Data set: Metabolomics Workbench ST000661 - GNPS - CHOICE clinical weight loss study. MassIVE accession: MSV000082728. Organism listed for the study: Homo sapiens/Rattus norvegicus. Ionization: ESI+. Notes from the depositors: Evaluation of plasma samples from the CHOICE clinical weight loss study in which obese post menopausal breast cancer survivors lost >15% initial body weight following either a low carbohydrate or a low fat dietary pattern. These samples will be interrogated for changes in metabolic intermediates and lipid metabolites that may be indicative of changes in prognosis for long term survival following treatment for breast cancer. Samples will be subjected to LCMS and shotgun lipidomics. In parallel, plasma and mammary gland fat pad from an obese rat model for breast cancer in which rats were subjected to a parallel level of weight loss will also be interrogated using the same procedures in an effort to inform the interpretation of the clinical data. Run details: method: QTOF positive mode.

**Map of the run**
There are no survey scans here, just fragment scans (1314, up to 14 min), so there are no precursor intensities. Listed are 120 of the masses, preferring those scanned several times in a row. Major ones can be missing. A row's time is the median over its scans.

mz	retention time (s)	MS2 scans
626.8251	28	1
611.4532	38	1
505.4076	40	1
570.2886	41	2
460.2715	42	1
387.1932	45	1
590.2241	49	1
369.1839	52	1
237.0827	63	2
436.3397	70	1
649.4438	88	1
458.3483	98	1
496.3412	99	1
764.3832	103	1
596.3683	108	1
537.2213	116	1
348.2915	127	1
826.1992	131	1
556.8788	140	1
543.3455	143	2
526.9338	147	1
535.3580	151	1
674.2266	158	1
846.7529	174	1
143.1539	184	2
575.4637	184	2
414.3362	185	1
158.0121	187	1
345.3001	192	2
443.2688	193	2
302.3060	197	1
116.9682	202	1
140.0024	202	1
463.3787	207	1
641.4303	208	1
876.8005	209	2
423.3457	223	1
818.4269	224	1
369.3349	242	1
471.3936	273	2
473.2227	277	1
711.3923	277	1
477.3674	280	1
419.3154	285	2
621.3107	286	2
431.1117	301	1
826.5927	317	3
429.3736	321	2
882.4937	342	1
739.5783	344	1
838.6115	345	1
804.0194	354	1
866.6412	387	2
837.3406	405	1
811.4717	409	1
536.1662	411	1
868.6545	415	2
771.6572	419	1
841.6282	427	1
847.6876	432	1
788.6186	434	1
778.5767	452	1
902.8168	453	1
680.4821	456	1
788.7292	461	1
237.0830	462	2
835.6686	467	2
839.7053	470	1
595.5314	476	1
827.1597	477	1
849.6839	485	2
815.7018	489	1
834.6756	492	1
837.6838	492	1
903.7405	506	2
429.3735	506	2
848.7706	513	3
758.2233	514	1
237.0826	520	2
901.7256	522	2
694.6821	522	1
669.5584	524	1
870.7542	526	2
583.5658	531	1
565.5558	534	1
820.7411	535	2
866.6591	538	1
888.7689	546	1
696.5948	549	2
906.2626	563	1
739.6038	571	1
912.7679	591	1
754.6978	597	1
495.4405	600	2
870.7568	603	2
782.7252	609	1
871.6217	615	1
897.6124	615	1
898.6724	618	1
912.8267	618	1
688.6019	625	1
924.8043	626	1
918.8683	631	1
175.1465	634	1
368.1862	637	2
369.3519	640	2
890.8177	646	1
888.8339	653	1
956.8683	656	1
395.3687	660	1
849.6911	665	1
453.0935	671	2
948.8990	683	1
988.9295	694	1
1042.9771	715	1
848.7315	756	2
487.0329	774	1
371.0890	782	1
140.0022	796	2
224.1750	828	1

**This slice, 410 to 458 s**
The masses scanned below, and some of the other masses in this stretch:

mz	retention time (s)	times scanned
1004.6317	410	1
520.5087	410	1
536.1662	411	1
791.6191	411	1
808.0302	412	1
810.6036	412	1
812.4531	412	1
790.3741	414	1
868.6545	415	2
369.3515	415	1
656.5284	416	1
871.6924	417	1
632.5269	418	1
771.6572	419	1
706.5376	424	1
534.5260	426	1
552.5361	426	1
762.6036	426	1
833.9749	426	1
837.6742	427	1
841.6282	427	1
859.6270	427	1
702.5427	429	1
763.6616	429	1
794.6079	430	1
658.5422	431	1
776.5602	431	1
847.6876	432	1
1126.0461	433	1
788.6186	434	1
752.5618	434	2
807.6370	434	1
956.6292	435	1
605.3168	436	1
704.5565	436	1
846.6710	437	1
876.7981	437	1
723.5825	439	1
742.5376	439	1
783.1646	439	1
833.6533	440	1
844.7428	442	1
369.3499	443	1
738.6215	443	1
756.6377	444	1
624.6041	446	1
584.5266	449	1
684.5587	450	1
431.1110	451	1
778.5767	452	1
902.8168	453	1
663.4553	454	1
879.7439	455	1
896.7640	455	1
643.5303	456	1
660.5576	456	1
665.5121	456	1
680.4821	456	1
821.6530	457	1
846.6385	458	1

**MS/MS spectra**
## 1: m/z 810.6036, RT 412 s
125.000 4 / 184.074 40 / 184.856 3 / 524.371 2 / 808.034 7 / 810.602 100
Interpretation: Level 3: PC 38:4 | C46H84NO8P | [M+H]+.
Assigned peaks:
- 125.000: C2H6O4P+
- 184.074: C5H15NO4P+
- 524.371: C26H55NO7P+
- 810.602: C46H85NO8P+ precursor

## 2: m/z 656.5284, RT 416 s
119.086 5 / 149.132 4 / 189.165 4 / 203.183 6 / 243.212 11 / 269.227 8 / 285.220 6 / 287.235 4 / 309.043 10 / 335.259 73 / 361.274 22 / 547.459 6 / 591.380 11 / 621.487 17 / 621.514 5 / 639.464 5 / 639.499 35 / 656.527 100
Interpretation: [M+NH4]+ of DG 18:3_20:4, C41H66O5 (rule-based lipid annotation). Chain lengths come from the fragments; sn-positions and double-bond positions are open.
Assigned peaks:
- 119.086: C9H11+
- 149.132: C11H17+
- 189.165: C14H21+
- 243.212: C18H27+
- 269.227: C20H29+
- 285.220: C20H29O+
- 335.259: C21H35O3+
- 361.274: C23H37O3+
- 621.487: C41H65O4+ (loss of H2O + NH3)
- 639.499: C41H67O5+ (loss of NH3)
- 656.527: C41H70NO5+ precursor

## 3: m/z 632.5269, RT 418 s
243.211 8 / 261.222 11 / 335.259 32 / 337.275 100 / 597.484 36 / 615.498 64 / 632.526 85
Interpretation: Fragments are those of a diacylglycerol. Mass fits DG 18:2_18:3, C39H66O5, as [M+NH4]+.
Assigned peaks:
- 243.211: C18H27+
- 261.222: C18H29O+
- 335.259: C21H35O3+
- 337.275: C21H37O3+
- 615.498: C39H67O5+ (loss of NH3)
- 632.526: C39H70NO5+ precursor

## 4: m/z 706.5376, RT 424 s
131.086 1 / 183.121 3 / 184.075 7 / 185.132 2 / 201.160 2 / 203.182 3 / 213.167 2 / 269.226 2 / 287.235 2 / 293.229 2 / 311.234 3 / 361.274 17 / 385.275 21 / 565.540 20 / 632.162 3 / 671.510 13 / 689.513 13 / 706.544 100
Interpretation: diacylglycerol; DG 20:4_22:6; C45H68O5; [M+NH4]+.
Assigned peaks:
- 131.086: C10H11+
- 185.132: C14H17+
- 269.226: C20H29+
- 293.229: C22H29+
- 361.274: C23H37O3+
- 385.275: C25H37O3+
- 689.513: C45H69O5+ (loss of NH3)
- 706.544: C45H72NO5+ precursor

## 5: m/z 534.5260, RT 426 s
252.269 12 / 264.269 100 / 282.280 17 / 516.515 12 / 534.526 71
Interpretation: Composition C35H68NO2+; not identified further. Class: Sphingolipids.
Assigned peaks:
- 252.269: C17H34N+
- 264.269: C18H34N+
- 282.280: C18H36NO+
- 516.515: C35H66NO+ (loss of H2O)
- 534.526: C35H68NO2+ precursor

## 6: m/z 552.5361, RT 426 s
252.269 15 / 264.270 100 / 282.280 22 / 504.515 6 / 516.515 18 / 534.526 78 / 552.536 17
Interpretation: Lipid: Cer 18:1;O2/17:0 (C35H69NO3, [M+H]+). Double-bond positions are not determined.
Assigned peaks:
- 252.269: C17H34N+
- 264.270: C18H34N+
- 282.280: C18H36NO+
- 504.515: C34H66NO+ (loss of CH4O2)
- 516.515: C35H66NO+ (loss of 2 H2O)
- 534.526: C35H68NO2+ (loss of H2O)
- 552.536: C35H70NO3+ precursor

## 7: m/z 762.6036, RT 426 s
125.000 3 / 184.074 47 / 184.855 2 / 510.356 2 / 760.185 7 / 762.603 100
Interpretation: Level 3: PC 34:0 | C42H84NO8P | [M+H]+.
Assigned peaks:
- 125.000: C2H6O4P+
- 184.074: C5H15NO4P+
- 510.356: C25H53NO7P+
- 762.603: C42H85NO8P+ precursor

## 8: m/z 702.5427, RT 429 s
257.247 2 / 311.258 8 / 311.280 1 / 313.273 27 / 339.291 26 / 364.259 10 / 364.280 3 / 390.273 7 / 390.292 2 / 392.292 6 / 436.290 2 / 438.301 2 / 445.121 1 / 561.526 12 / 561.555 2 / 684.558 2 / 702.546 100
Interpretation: Likely formula C39H76NO7P ([M+H]+, ion C39H77NO7P+). Class: Glycerophospholipids.
Assigned peaks:
- 257.247: C16H33O2+
- 311.258: C19H35O3+
- 313.273: C19H37O3+
- 339.291: C21H39O3+
- 364.259: C18H39NO4P+
- 392.292: C20H43NO4P+
- 438.301: C21H45NO6P+
- 561.526: C37H69O3+ (loss of C2H8NO4P)
- 702.546: C39H77NO7P+ precursor

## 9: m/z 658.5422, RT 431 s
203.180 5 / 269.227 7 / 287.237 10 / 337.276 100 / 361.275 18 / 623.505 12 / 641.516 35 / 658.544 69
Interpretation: Level 3: DG 18:2_20:4 | C41H68O5 | [M+NH4]+. Chain lengths come from the fragments; sn-positions and double-bond positions are open.
Assigned peaks:
- 203.180: C15H23+
- 269.227: C20H29+
- 287.237: C20H31O+
- 337.276: C21H37O3+
- 361.275: C23H37O3+
- 623.505: C41H67O4+ (loss of H2O + NH3)
- 641.516: C41H69O5+ (loss of NH3)
- 658.544: C41H72NO5+ precursor

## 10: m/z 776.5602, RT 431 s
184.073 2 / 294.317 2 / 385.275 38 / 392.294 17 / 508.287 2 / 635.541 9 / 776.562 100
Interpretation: Composition C45H79NO7P+; not identified further. Class: Glycerophospholipids.
Assigned peaks:
- 184.073: C5H15NO4P+
- 294.317: C20H40N+
- 508.287: C27H43NO6P+
- 635.541: C43H71O3+ (loss of C2H8NO4P)
- 776.562: C45H79NO7P+ precursor

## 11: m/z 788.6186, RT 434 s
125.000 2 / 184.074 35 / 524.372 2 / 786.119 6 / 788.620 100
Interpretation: Fragments are those of a phosphatidylcholine. Mass fits PC 36:1, C44H86NO8P, as [M+H]+.
Assigned peaks:
- 125.000: C2H6O4P+
- 184.074: C5H15NO4P+
- 524.372: C26H55NO7P+
- 788.620: C44H87NO8P+ precursor

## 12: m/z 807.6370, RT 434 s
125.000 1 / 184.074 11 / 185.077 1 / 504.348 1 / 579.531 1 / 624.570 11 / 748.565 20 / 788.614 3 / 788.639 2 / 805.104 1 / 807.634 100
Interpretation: [M+Na]+ of SM 40:2;O2, C45H89N2O6P.
Assigned peaks:
- 504.348: C26H51NO6P+
- 748.565: C42H80NNaO6P+ (loss of C3H9N)
- 807.634: C45H89N2NaO6P+ precursor

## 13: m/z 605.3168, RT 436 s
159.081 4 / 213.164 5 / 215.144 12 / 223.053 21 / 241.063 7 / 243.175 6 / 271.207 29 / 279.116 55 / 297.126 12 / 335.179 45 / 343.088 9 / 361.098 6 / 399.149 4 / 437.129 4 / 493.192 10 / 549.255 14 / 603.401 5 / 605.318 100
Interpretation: C33H50O6P2, [M+H]+: Bis (2,4-di-tert-butylphenyl) pentaerythritol diphosphite or an isomer (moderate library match). CC(C)(C)c1ccc(OP2OCC3(CO2)COP(Oc2ccc(C(C)(C)C)cc2C(C)(C)C)OC3)c(C(C)(C)C)c1.
Assigned peaks:
- 159.081: C11H11O+
- 213.164: C16H21+
- 215.144: C15H19O+
- 223.053: C11H12O3P+
- 243.175: C17H23O+
- 271.207: C19H27O+
- 335.179: C19H28O3P+
- 605.318: C33H51O6P2+ precursor

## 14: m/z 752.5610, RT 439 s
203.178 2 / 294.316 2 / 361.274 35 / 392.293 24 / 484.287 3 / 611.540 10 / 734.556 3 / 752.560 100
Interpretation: [M+H]+ of PE O-38:5, C43H78NO7P.
Assigned peaks:
- 294.316: C20H40N+
- 361.274: C23H37O3+
- 484.287: C25H43NO6P+
- 611.540: C41H71O3+ (loss of C2H8NO4P)
- 752.560: C43H79NO7P+ precursor

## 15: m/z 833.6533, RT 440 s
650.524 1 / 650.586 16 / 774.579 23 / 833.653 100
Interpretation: [M+Na]+ of SM 42:3;O2, C47H91N2O6P.
Assigned peaks:
- 774.579: C44H82NNaO6P+ (loss of C3H9N)
- 833.653: C47H91N2NaO6P+ precursor

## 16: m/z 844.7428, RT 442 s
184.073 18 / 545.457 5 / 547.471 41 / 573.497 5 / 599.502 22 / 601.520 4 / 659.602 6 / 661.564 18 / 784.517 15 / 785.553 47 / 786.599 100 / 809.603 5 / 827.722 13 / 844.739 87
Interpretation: [M+NH4]+ of TG 50:4, C53H94O6 (rule-based lipid annotation).
Assigned peaks:
- 545.457: C35H61O4+
- 547.471: C35H63O4+
- 599.502: C39H67O4+
- 601.520: C39H69O4+
- 659.602: C43H79O4+ (loss of C10H19NO2)
- 661.564: C41H75NO5+•
- 844.739: C53H98NO6+ precursor

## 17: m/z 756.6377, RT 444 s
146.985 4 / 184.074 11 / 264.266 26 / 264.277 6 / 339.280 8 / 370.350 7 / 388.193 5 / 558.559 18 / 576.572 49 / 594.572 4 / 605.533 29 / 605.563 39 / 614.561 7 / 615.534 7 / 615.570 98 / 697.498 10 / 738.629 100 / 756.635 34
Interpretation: Likely formula C44H85NO8 ([M+H]+, ion C44H86NO8+). Class: Sphingolipids.
Assigned peaks:
- 370.350: C26H44N+
- 558.559: C38H72NO+ (loss of C6H14O7)
- 576.572: C38H74NO2+ (loss of C6H12O6)
- 605.533: C35H73O7+ (loss of C9H13NO)
- 605.563: C43H73O+
- 615.570: C41H75O3+
- 738.629: C44H84NO7+ (loss of H2O)
- 756.635: C44H86NO8+ precursor

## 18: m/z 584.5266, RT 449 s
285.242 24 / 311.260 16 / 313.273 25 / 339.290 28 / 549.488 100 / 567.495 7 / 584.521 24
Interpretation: Lipid: DG 32:1 (C35H66O5, [M+NH4]+).
Assigned peaks:
- 285.242: C17H33O3+
- 311.260: C19H35O3+
- 313.273: C19H37O3+
- 339.290: C21H39O3+
- 549.488: C35H65O4+ (loss of H2O + NH3)
- 584.521: C35H70NO5+ precursor

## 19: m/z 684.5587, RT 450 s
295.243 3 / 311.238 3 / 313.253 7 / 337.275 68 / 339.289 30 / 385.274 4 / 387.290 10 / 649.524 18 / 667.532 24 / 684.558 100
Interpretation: Lipid: DG 40:7 (C43H70O5, [M+NH4]+).
Assigned peaks:
- 295.243: C22H31+
- 311.238: C22H31O+
- 313.253: C22H33O+
- 337.275: C21H37O3+
- 339.289: C21H39O3+
- 385.274: C25H37O3+
- 387.290: C25H39O3+
- 649.524: C43H69O4+ (loss of H2O + NH3)
- 667.532: C43H71O5+ (loss of NH3)
- 684.558: C43H74NO5+ precursor

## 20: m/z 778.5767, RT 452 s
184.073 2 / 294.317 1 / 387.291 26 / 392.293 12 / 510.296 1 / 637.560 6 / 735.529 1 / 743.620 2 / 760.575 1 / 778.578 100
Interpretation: Composition C45H81NO7P+; not identified further. Class: Glycerophospholipids.
Assigned peaks:
- 184.073: C5H15NO4P+
- 294.317: C20H40N+
- 387.291: C25H39O3+
- 510.296: C27H45NO6P+
- 637.560: C43H73O3+ (loss of C2H8NO4P)
- 735.529: C43H76O7P+ (loss of C2H5N)
- 778.578: C45H81NO7P+ precursor

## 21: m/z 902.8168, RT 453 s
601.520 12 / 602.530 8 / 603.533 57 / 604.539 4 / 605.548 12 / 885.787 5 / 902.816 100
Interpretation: Lipid: TG 54:3 (C57H104O6, [M+NH4]+).
Assigned peaks:
- 601.520: C39H69O4+
- 602.530: C39H70O4+•
- 603.533: C39H71O4+
- 605.548: C39H73O4+
- 885.787: C57H105O6+ (loss of NH3)
- 902.816: C57H108NO6+ precursor

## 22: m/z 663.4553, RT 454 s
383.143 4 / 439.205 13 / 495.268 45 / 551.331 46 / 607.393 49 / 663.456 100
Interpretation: [M+H]+, C42H63O4P, CC(C)(C)c1ccc(OP(=O)(Oc2ccc(C(C)(C)C)cc2C(C)(C)C)Oc2ccc(C(C)(C)C)cc2C(C)(C)C)c(C(C)(C)C)c1, Tris(2,4-di-tert-butylphenyl)phosphate [level 2]. Belongs to Organic acids and derivatives / Organic phosphoric acids and derivatives.
Assigned peaks:
- 383.143: C22H24O4P+
- 439.205: C26H32O4P+
- 495.268: C30H40O4P+ (loss of C12H24)
- 551.331: C34H48O4P+ (loss of C8H16)
- 607.393: C38H56O4P+ (loss of C4H8)
- 663.456: C42H64O4P+ precursor

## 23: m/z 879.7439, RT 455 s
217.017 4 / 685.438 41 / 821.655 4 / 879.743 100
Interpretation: Tentative composition C57H99O6+.

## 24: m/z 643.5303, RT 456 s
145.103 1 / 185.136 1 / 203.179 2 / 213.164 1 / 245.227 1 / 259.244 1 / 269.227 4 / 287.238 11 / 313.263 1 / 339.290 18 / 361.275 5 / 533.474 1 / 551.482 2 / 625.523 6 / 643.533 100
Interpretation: Composition C41H71O5+; not identified further.
Assigned peaks:
- 203.179: C15H23+
- 213.164: C16H21+
- 245.227: C18H29+
- 259.244: C19H31+
- 269.227: C20H29+
- 287.238: C20H31O+
- 339.290: C21H39O3+
- 361.275: C23H37O3+
- 533.474: C38H61O+
- 551.482: C38H63O2+ (loss of C3H8O3)
- 625.523: C41H69O4+ (loss of H2O)
- 643.533: C41H71O5+ precursor

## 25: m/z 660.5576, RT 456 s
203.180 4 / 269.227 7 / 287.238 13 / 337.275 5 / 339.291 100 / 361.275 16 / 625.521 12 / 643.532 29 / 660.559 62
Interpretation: Lipid: DG 18:1_20:4 (C41H70O5, [M+NH4]+).
Assigned peaks:
- 203.180: C15H23+
- 269.227: C20H29+
- 287.238: C20H31O+
- 337.275: C21H37O3+
- 339.291: C21H39O3+
- 361.275: C23H37O3+
- 625.521: C41H69O4+ (loss of H2O + NH3)
- 643.532: C41H71O5+ (loss of NH3)
- 660.559: C41H74NO5+ precursor

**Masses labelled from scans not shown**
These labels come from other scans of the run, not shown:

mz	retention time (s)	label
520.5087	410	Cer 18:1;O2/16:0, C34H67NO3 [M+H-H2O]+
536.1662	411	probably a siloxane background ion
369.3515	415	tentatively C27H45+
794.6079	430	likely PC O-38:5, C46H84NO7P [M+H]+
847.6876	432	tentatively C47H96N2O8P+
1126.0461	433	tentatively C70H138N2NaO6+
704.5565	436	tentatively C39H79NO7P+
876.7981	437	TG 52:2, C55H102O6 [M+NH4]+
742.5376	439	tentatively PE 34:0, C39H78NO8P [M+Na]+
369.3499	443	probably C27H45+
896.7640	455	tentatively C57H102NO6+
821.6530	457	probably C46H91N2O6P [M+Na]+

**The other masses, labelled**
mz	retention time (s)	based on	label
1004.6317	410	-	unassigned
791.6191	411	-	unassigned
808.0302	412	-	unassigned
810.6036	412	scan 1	PC 38:4, C46H84NO8P [M+H]+
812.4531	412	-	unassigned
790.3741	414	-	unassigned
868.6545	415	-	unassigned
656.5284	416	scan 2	DG 18:3_20:4, C41H66O5 [M+NH4]+
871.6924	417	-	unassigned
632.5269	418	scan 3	DG 18:2_18:3, C39H66O5 [M+NH4]+
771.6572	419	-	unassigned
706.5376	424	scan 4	DG 20:4_22:6, C45H68O5 [M+NH4]+
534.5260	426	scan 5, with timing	probably [M+H-H2O]+ of the molecule that gives 552.5361 (Cer 18:1;O2/17:0)
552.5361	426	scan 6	Cer 18:1;O2/17:0, C35H69NO3 [M+H]+
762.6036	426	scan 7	PC 34:0, C42H84NO8P [M+H]+
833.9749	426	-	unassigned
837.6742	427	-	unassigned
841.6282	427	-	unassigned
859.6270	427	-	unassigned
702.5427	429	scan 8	probably C39H76NO7P [M+H]+
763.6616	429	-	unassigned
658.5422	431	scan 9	DG 18:2_20:4, C41H68O5 [M+NH4]+
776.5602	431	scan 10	C45H79NO7P+
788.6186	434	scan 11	PC 36:1, C44H86NO8P [M+H]+
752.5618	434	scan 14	PE O-38:5, C43H78NO7P [M+H]+
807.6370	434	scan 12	SM 40:2;O2, C45H89N2O6P [M+Na]+
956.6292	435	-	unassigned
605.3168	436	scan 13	tentatively Bis (2,4-di-tert-butylphenyl) pentaerythritol diphosphite or an isomer, C33H50O6P2 [M+H]+, usually a lab contaminant
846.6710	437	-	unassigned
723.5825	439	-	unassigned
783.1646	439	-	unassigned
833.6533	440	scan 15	SM 42:3;O2, C47H91N2O6P [M+Na]+
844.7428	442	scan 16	TG 50:4, C53H94O6 [M+NH4]+
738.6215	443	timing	probably [M+H-H2O]+ of the molecule that gives 756.6377 (C44H85NO8)
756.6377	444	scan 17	probably C44H85NO8 [M+H]+
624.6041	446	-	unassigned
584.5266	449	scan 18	DG 32:1, C35H66O5 [M+NH4]+
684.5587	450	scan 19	DG 40:7, C43H70O5 [M+NH4]+
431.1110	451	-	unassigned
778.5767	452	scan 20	C45H81NO7P+
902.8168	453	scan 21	TG 54:3, C57H104O6 [M+NH4]+
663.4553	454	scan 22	putatively Tris(2,4-di-tert-butylphenyl)phosphate, C42H63O4P [M+H]+, usually a lab contaminant
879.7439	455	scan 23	tentatively C57H99O6+
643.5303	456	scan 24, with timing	probably [M+H]+ of the molecule that gives 660.5576 (DG 18:1_20:4)
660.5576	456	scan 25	DG 18:1_20:4, C41H70O5 [M+NH4]+
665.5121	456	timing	probably [M+Na]+ of the molecule that gives 660.5576 (DG 18:1_20:4)
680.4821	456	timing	probably [M+NH4]+ of the molecule that gives 663.4553 (putatively Tris(2,4-di-tert-butylphenyl)phosphate), usually a lab contaminant
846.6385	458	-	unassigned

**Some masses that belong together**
- At 426 s, 2 masses probably come from one molecule, Cer 18:1;O2/17:0 (C35H69NO3): 552.5361 [M+H]+ and 534.5260 [M+H-H2O]+.
- At 444 s, 2 masses probably come from one molecule, C44H85NO8: 756.6377 [M+H]+ and 738.6215 [M+H-H2O]+.
- At 454 s, 2 masses probably come from one molecule, putatively Tris(2,4-di-tert-butylphenyl)phosphate (C42H63O4P), usually a lab contaminant: 663.4553 [M+H]+ and 680.4821 [M+NH4]+.
- At 456 s, 3 masses probably come from one molecule, DG 18:1_20:4 (C41H70O5): 660.5576 [M+NH4]+, 643.5303 [M+H]+ and 665.5121 [M+Na]+.